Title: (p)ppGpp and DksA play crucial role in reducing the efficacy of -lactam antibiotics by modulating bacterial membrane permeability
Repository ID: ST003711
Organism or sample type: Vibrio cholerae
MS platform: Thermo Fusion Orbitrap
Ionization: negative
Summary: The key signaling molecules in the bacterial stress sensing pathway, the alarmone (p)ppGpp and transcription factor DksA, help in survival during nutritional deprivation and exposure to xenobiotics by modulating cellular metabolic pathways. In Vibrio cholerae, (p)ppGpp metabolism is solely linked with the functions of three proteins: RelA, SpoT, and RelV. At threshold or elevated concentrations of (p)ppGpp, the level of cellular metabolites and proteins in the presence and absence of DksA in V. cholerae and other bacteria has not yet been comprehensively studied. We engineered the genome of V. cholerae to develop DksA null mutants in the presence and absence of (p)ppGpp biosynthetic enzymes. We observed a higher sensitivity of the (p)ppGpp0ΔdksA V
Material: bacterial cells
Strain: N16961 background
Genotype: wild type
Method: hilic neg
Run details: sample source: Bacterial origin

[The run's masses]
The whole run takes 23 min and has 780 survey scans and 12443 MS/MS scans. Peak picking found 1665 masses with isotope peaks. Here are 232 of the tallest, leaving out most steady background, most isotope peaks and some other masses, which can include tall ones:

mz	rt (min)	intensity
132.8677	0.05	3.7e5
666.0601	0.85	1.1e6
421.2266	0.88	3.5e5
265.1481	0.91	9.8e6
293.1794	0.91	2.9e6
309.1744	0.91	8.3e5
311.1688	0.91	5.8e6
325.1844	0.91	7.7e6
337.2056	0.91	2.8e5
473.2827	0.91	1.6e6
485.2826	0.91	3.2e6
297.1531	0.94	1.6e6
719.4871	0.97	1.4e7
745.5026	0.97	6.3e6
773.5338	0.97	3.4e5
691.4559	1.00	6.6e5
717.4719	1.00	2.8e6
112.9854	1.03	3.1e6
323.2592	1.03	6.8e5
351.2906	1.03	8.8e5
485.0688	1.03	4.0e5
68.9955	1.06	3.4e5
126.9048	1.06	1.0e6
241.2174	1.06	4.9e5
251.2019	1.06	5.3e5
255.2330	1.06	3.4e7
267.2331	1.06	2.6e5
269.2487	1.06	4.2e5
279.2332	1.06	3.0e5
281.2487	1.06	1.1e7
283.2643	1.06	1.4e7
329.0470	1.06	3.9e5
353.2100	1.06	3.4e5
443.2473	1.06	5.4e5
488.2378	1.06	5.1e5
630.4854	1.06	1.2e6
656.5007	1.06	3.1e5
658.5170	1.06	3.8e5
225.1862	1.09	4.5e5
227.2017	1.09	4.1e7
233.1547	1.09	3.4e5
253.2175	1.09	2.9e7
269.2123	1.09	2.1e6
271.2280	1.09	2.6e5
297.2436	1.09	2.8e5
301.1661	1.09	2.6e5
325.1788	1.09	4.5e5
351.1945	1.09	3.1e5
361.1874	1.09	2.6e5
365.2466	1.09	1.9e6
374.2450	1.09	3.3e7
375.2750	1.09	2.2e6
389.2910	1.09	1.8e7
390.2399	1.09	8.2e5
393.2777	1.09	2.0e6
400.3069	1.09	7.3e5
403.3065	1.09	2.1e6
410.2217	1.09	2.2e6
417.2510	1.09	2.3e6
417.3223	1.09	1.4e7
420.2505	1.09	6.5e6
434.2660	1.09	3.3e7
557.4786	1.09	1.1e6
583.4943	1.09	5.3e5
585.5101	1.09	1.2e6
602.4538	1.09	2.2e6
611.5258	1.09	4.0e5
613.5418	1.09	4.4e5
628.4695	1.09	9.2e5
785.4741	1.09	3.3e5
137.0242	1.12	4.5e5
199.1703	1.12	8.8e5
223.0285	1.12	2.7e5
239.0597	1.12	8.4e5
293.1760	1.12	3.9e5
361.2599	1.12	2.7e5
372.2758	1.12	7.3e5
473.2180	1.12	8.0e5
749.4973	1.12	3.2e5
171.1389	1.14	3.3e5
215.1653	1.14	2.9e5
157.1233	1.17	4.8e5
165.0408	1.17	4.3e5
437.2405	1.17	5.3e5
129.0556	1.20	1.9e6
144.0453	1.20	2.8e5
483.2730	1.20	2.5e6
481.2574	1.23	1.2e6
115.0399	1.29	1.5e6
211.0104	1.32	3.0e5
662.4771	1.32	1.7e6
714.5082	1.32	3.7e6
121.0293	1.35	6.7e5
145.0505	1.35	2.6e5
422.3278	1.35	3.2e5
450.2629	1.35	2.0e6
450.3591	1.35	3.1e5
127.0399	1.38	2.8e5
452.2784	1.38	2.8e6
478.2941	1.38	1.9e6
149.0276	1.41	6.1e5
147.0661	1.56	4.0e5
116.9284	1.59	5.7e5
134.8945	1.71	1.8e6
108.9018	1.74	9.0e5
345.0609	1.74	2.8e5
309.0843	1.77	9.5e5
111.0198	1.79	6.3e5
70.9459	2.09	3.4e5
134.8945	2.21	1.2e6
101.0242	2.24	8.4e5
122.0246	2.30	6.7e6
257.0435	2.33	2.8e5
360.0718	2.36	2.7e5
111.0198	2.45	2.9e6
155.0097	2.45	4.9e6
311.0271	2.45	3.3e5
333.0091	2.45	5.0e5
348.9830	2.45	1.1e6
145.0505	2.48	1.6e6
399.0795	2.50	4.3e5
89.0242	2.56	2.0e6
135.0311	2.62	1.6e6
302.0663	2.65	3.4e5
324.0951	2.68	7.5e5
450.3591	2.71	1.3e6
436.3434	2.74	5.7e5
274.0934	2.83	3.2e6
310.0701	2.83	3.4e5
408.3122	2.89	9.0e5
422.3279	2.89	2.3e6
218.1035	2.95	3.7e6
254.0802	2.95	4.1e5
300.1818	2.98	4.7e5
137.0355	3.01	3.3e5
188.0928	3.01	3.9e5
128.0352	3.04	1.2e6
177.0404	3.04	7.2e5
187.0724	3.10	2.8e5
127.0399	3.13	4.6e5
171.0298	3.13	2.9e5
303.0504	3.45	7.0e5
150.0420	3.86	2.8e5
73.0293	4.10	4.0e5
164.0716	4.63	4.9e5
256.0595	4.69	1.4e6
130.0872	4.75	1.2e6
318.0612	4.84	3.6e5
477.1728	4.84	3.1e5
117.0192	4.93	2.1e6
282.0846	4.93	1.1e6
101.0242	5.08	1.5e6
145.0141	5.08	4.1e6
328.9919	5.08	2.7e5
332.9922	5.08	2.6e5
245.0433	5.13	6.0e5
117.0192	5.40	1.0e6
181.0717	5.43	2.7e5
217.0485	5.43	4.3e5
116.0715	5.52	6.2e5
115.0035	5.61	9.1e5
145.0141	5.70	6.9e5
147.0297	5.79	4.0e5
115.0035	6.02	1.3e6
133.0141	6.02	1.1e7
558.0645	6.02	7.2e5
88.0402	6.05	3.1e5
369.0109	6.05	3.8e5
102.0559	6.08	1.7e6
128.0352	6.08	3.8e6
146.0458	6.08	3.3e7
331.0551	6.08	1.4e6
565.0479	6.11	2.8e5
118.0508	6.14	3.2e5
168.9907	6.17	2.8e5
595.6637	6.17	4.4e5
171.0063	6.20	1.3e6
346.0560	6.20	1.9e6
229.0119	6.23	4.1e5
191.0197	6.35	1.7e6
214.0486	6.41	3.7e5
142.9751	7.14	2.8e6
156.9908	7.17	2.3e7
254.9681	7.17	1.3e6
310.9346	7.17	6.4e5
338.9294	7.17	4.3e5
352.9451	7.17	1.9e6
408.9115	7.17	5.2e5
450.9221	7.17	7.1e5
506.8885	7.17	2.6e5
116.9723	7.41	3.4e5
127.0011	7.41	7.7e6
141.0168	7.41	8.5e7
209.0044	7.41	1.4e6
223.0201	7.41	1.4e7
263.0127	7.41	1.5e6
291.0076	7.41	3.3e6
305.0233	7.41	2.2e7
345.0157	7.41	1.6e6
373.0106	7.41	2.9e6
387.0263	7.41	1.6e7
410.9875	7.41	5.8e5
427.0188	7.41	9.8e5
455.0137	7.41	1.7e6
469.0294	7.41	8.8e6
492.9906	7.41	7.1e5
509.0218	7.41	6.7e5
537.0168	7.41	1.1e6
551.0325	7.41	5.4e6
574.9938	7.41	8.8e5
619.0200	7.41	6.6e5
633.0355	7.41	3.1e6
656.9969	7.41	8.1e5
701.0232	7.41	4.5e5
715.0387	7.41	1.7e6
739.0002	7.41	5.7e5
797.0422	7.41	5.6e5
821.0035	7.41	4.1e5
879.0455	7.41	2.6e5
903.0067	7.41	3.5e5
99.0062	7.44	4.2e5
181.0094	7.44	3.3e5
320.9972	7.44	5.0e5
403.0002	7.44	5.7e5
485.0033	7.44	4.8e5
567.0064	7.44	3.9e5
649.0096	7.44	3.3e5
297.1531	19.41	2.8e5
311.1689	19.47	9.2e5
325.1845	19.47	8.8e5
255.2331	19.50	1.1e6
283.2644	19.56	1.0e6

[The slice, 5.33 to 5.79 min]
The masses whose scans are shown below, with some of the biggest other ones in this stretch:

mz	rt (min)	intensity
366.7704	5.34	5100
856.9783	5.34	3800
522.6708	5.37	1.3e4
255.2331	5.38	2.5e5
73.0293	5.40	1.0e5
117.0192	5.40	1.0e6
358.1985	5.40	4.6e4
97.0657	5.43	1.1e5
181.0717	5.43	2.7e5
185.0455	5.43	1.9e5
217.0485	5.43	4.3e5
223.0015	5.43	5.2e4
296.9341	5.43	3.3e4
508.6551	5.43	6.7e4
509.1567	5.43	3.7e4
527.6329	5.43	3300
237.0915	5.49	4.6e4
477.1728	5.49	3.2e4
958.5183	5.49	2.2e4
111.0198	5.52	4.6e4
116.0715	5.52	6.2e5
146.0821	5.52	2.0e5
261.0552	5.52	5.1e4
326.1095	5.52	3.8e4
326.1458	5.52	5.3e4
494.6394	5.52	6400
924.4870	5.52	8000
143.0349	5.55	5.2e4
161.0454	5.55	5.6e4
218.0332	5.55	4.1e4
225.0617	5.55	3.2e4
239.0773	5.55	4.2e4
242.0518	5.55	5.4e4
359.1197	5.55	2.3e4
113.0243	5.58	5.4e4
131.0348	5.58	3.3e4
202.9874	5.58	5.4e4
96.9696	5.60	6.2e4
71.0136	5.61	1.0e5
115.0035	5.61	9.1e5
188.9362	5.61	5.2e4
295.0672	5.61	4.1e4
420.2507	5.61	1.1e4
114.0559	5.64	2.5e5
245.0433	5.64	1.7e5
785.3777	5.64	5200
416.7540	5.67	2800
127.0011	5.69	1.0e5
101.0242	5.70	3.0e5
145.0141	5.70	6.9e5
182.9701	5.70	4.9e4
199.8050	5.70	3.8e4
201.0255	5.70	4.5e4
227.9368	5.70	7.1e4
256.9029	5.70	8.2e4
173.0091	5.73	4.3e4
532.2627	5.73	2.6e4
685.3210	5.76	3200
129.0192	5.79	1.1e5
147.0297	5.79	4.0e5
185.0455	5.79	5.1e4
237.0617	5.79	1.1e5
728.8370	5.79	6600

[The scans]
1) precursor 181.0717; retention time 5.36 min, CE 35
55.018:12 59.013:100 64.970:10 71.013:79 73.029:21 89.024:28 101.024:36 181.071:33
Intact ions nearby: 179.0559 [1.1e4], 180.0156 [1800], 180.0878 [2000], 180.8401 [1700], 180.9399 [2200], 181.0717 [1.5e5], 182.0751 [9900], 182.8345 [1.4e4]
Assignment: C6H14O6, [M-H]-: Mannitol or an isomer (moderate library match). OCC(O)C(O)C(O)C(O)CO.
Peaks:
  181.071: C6H13O6- precursor
  101.024: C4H5O3-
  89.024: C3H5O3- (C3H8O3 lost)
  73.029: C3H5O2-
  71.013: C3H3O2-
  59.013: C2H3O2-
  55.018: C3H3O-

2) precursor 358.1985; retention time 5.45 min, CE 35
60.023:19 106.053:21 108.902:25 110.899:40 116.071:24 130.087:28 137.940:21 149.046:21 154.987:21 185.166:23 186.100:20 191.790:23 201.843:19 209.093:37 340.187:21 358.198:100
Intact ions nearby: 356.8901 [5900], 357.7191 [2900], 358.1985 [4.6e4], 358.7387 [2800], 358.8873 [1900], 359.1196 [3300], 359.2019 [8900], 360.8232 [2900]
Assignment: Tentative composition C16H28N3O6-. A better scan would help confirm this.

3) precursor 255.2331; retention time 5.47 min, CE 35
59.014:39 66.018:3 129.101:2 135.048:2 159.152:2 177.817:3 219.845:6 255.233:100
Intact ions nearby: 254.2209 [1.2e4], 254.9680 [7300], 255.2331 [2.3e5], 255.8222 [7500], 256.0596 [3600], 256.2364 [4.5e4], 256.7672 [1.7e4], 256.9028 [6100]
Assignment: C16H31O2-; most likely C16H32O2 as [M-H]-. No structure assigned.
Ranked candidates for C16H32O2 [M-H]-:
  14% Tetradecyl acetate, CCCCCCCCCCCCCCOC(C)=O
  5% tetradecan-2-yl acetate, CCCCCCCCCCCCC(C)OC(C)=O
  3% tetradecan-7-yl acetate, CCCCCCCC(CCCCCC)OC(C)=O
  3% tetradecan-6-yl acetate, CCCCCCCCC(CCCCC)OC(C)=O
  75% other
Peaks:
  255.233: C16H31O2- precursor
  59.014: C2H3O2-

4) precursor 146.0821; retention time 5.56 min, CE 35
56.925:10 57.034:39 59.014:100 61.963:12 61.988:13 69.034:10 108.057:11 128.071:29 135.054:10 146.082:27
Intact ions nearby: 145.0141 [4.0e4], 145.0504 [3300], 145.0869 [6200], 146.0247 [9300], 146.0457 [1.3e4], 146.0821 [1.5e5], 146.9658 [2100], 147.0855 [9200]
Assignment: Tentative composition C6H12NO3-.
Peaks:
  146.082: C6H12NO3- precursor
  128.071: C6H10NO2- (H2O lost)
  69.034: C4H5O- (C2H7NO2 lost)
  59.014: C2H3O2- (C4H9NO lost)
  57.034: C3H5O- (C3H7NO2 lost)

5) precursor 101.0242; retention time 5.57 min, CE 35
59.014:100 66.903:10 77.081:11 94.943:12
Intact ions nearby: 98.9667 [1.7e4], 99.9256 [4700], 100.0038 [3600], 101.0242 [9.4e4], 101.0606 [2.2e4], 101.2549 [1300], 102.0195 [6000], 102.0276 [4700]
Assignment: Composition C4H5O3-; not identified further. May be an in-source fragment.
Peaks:
  59.014: C2H3O2- (C2H2O lost)

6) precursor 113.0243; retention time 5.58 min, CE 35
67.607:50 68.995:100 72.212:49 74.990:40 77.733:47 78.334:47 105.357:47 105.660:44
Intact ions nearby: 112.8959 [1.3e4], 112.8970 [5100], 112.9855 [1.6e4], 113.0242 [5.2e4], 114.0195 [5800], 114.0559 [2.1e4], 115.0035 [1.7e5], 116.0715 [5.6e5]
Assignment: Composition C5H5O3-; not identified further. A better scan would help confirm this. Some main peaks are unassigned, so the spectrum may be mixed.

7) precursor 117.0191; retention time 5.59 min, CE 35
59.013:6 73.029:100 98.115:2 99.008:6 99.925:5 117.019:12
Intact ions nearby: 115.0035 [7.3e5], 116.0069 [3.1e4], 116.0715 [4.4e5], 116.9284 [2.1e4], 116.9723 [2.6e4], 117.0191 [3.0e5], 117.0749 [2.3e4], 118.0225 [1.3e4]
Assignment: Composition C4H5O4-; not identified further.
Peaks:
  117.019: C4H5O4- precursor
  99.008: C4H3O3- (H2O lost)
  73.029: C3H5O2- (CO2 lost)
  59.013: C2H3O2- (C2H2O2 lost)

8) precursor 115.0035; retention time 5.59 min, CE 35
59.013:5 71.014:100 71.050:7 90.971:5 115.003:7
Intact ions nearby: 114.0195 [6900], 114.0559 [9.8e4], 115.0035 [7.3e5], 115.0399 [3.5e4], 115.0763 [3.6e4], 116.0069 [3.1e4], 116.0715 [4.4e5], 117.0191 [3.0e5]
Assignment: Tentatively Fumaric acid, O=C(O)C=CC(=O)O (C4H4O4, [M-H]-).
Ranked candidates for C4H4O4 [M-H]-:
  53% Fumaric acid, O=C(O)C=CC(=O)O
  47% other
Peaks:
  115.003: C4H3O4- precursor
  71.014: C3H3O2- (CO2 lost)
  59.013: C2H3O2- (C2O2 lost)

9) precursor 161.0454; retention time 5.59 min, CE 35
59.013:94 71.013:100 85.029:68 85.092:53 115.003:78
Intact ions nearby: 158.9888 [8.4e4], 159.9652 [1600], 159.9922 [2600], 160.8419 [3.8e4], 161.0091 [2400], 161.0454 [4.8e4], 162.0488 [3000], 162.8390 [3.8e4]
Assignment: Composition C6H9O5-; not identified further.
Peaks:
  115.003: C4H3O4- (C2H6O lost)
  85.029: C4H5O2- (C2H4O3 lost)
  71.013: C3H3O2- (C3H6O3 lost)
  59.013: C2H3O2-

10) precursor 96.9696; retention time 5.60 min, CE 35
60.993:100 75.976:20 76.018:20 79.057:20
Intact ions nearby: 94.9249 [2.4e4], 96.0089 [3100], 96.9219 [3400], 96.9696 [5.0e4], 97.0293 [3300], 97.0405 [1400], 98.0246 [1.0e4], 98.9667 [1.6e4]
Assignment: CH2ClO3-; most likely CH3ClO3 as [M-H]-. No structure assigned. A better scan would help confirm this.
Ranked candidates:
  25% chloromethanetriol, OC(O)(O)Cl as [M-H]-
  12% Carbonic acid, O=C(O)O as [M+Cl]-
  63% other
Peaks:
  60.993: CHO3- (HCl lost)

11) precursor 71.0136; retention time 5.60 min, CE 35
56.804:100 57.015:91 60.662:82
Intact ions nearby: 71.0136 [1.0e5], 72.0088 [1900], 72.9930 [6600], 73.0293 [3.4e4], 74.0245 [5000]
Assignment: Elutes with scan 8, whose fragments include this mass, so it may be a piece formed before the scan. Without that clue: Composition C3H3O2-; not identified further. May be an in-source fragment. Some main peaks are unassigned, so the spectrum may be mixed.

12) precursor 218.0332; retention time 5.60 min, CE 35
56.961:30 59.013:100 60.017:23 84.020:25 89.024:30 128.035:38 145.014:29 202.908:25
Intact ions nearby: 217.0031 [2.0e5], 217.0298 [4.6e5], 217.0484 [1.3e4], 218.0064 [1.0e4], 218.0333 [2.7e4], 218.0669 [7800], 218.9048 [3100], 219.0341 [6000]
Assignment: Not annotated.

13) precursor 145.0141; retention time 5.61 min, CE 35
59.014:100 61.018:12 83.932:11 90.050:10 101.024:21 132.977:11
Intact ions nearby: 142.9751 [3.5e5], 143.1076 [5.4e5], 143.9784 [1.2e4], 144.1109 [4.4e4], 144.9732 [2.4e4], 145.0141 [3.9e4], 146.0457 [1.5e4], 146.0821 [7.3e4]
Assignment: Composition C5H5O5-; not identified further.
Peaks:
  101.024: C4H5O3- (CO2 lost)
  59.014: C2H3O2- (C3H2O3 lost)

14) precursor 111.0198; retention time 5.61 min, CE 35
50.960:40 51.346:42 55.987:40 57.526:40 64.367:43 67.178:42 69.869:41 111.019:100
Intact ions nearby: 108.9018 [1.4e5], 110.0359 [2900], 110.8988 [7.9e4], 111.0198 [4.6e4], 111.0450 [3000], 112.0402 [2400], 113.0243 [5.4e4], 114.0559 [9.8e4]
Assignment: Tentative composition C4H3N2O2-. A better scan would help confirm this. Some main peaks are unassigned, so the spectrum may be mixed. The spectrum may be mixed.

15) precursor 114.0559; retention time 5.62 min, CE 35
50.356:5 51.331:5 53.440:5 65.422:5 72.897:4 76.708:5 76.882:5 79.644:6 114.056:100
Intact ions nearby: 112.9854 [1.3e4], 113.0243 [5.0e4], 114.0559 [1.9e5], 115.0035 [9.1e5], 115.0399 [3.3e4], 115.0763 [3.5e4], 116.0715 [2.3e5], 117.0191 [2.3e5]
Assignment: Composition C5H8NO2-; not identified further. A better scan would help confirm this.

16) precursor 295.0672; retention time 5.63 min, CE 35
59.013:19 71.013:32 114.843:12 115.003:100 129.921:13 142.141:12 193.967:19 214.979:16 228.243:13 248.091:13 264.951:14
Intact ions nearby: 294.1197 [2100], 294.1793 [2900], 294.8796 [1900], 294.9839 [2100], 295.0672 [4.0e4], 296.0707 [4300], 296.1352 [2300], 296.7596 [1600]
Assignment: Tentative composition C10H15O10-. A better scan would help confirm this.
Ranked candidates for C10H16O10 [M-H]-:
  27% Malic acid-1-O-glucopyranoside, O=C(O)CC(OC1OC(CO)C(O)C(O)C1O)C(=O)O
  6% O=C(O)CC(O)C(=O)OCC1OC(O)C(O)C(O)C1O
  4% O=CC(OC(=O)C(O)CC(=O)O)C(O)C(O)C(O)CO
  63% other
Peaks:
  115.003: C4H3O4-
  71.013: C3H3O2-
  59.013: C2H3O2-

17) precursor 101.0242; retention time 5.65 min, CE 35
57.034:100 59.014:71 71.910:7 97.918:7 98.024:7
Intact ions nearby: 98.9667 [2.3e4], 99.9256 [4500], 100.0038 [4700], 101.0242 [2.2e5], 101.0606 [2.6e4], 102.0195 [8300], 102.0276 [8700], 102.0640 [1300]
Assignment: Composition C4H5O3-; not identified further.
Peaks:
  59.014: C2H3O2- (C2H2O lost)
  57.034: C3H5O- (CO2 lost)

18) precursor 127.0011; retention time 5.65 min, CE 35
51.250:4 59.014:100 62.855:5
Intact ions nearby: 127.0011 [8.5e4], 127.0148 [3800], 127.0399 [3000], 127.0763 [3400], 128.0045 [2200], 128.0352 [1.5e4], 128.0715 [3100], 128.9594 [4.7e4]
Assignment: C3H4NaO4-; most likely C3H6O4 as [M+Na-2H]-. No structure assigned. Another ion of the same compound would help confirm this.
Peaks:
  59.014: C2H3O2- (CHNaO2 lost)

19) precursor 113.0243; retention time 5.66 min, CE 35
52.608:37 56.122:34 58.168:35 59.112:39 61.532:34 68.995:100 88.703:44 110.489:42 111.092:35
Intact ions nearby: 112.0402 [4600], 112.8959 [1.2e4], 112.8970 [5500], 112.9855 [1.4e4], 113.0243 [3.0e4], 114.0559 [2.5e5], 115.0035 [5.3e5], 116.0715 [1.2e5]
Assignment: Composition C5H5O3-; not identified further. A better scan would help confirm this. Some main peaks are unassigned, so the spectrum may be mixed. The spectrum may be mixed.

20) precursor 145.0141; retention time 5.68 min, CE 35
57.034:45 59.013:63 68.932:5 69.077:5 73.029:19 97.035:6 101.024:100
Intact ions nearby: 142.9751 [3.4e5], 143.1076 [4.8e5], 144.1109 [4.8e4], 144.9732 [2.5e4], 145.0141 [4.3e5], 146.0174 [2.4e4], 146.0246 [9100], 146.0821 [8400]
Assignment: C5H5O5-; most likely C5H6O5 as [M-H]-. No structure assigned.
Ranked candidates for C5H6O5 [M-H]-:
  50% Alpha-ketoglutaric acid, O=C(O)CCC(=O)C(=O)O
  20% Acetonedicarboxylic acid, O=C(O)CC(=O)CC(=O)O
  30% other
Peaks:
  101.024: C4H5O3- (CO2 lost)
  73.029: C3H5O2- (C2O3 lost)
  59.013: C2H3O2- (C3H2O3 lost)
  57.034: C3H5O- (C2O4 lost)

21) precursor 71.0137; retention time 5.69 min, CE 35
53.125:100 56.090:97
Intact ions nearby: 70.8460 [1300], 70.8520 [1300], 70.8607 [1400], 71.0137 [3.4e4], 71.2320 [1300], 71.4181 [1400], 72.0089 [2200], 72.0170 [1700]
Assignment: Elutes with scan 8, which has this ion among its fragments, so it may be a piece formed before the scan. From this scan alone: Tentative composition C3H3O2-. May be an in-source fragment. Some main peaks are unassigned, so the spectrum may be mixed.

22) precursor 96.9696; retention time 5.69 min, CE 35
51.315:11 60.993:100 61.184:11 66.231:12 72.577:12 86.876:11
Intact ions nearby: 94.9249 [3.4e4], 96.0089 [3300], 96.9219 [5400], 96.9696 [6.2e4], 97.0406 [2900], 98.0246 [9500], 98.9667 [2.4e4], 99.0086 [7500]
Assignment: Tentative composition CH2ClO3-. A better scan would help confirm this.
Ranked candidates:
  20% Carbonic acid, O=C(O)O as [M+Cl]-
  8% chloromethanetriol, OC(O)(O)Cl as [M-H]-
  72% other
Peaks:
  60.993: CHO3- (HCl lost)

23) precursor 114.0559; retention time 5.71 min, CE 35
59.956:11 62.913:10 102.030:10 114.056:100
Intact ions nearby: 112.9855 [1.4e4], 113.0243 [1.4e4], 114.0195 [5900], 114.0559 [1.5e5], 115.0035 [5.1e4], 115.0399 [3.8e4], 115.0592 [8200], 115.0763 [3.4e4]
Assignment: Tentative composition C5H8NO2-. A better scan would help confirm this.

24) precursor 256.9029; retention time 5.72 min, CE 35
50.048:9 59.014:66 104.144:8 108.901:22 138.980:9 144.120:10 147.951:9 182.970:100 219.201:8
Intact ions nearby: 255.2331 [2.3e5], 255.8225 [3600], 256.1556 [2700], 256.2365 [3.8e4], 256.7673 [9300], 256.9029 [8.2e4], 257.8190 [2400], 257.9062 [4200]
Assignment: Reads as inorganic or metal-containing ion.

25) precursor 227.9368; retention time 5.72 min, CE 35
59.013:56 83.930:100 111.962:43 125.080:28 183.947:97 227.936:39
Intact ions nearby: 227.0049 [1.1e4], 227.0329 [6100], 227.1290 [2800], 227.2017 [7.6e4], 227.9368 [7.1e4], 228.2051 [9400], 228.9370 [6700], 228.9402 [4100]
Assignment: Reads as inorganic or metal-containing ion. The spectrum may be mixed.

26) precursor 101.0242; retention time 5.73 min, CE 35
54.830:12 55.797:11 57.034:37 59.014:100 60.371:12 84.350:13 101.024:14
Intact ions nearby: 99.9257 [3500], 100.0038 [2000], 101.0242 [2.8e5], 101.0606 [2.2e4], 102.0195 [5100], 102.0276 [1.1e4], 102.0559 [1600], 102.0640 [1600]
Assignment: Elutes with scan 20, whose fragments include this mass, so it may be a piece formed before the scan. From this scan alone: C4H5O3-; most likely C4H6O3 as [M-H]-. No structure assigned.
Ranked candidates for C4H6O3 [M-H]-:
  10% 3-hydroxybut-3-enoic Acid, C=C(O)CC(=O)O
  5% 3,3-dihydroxycyclobutan-1-one, O=C1CC(O)(O)C1
  85% other
Peaks:
  101.024: C4H5O3- precursor
  59.014: C2H3O2- (C2H2O lost)
  57.034: C3H5O- (CO2 lost)

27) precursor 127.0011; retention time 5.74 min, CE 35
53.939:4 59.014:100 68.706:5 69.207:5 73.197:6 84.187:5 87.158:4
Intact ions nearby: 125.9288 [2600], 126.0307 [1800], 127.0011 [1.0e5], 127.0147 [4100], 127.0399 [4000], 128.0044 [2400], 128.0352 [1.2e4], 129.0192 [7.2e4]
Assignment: Tentative composition C3H4NaO4-. Another ion of the same compound would help confirm this.
Peaks:
  59.014: C2H3O2- (CHNaO2 lost)

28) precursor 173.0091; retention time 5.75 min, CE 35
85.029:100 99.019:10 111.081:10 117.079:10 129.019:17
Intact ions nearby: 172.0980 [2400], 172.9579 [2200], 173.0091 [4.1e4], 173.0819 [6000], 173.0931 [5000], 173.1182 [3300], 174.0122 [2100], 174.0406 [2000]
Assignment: Composition C6H5O6-; not identified further.
Peaks:
  129.019: C5H5O4- (CO2 lost)
  85.029: C4H5O2- (C2O4 lost)

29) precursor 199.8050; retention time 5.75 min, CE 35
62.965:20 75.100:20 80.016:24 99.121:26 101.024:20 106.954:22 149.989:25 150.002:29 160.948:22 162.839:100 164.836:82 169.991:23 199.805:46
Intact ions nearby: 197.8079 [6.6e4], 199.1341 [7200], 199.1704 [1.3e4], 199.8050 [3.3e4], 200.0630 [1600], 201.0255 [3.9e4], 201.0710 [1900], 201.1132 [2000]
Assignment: Reads as inorganic or metal-containing ion.

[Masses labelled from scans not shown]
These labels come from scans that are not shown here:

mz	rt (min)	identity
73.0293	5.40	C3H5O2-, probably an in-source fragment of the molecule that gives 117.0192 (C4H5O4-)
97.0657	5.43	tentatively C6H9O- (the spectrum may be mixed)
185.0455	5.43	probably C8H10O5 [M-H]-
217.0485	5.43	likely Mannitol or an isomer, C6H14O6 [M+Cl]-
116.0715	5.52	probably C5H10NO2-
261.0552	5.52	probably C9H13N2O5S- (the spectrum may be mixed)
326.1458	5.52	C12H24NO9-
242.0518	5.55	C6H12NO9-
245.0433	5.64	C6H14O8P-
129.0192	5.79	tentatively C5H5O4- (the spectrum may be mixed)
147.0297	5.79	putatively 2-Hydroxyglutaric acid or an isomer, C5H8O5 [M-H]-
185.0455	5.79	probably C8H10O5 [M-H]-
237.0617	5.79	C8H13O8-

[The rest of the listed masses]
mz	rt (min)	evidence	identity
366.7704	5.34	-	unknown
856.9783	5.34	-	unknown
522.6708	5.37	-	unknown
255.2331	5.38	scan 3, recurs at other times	probably C16H32O2 [M-H]- (perhaps background, or a peak's tail)
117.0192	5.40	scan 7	C4H5O4-
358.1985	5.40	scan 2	tentatively C16H28N3O6-
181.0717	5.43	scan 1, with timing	probably [M-H]- of the molecule that gives 217.0485 (likely Mannitol or an isomer)
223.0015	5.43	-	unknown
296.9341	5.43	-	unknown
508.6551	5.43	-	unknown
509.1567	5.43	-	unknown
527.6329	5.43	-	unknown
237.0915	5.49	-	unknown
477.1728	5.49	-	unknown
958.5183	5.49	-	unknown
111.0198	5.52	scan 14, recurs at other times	tentatively C4H3N2O2- (the spectrum may be mixed) (perhaps background, or a peak's tail)
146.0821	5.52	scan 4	tentatively C6H12NO3-
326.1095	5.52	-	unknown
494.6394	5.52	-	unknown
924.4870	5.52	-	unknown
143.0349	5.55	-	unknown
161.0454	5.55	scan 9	C6H9O5-
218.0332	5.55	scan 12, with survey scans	probably an isotope peak of 215.0328
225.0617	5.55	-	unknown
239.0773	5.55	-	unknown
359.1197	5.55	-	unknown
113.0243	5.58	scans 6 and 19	probably C5H5O3- (the spectrum may be mixed)
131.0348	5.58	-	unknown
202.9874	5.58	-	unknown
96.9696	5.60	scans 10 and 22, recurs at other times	probably CH3ClO3 [M-H]- (perhaps background, or a peak's tail)
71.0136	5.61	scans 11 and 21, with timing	C3H3O2-, probably an in-source fragment of the molecule that gives 115.0035 (tentatively Fumaric acid)
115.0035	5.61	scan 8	tentatively Fumaric acid, C4H4O4 [M-H]-
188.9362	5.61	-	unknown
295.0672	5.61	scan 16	tentatively C10H15O10-
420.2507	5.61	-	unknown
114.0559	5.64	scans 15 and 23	probably C5H8NO2-
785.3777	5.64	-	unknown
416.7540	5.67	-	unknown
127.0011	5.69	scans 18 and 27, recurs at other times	probably C3H6O4 [M+Na-2H]- (perhaps background, or a peak's tail)
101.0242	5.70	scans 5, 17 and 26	probably C4H6O3 [M-H]-
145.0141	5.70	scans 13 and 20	probably C5H6O5 [M-H]-
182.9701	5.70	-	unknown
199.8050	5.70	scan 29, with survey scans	probably an isotope peak of 197.8079
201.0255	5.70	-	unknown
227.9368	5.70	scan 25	probably an inorganic or metal-containing ion
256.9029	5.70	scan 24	probably an inorganic or metal-containing ion
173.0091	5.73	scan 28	C6H5O6-
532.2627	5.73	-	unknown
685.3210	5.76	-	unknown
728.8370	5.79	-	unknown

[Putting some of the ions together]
- At 5.43 min, 2 masses probably come from one molecule, likely Mannitol or an isomer (C6H14O6): 217.0485 [M+Cl]- and 181.0717 [M-H]-.
- At 5.61 min, 2 masses probably come from one molecule, tentatively Fumaric acid (C4H4O4): 115.0035 [M-H]- and 71.0136 fragment.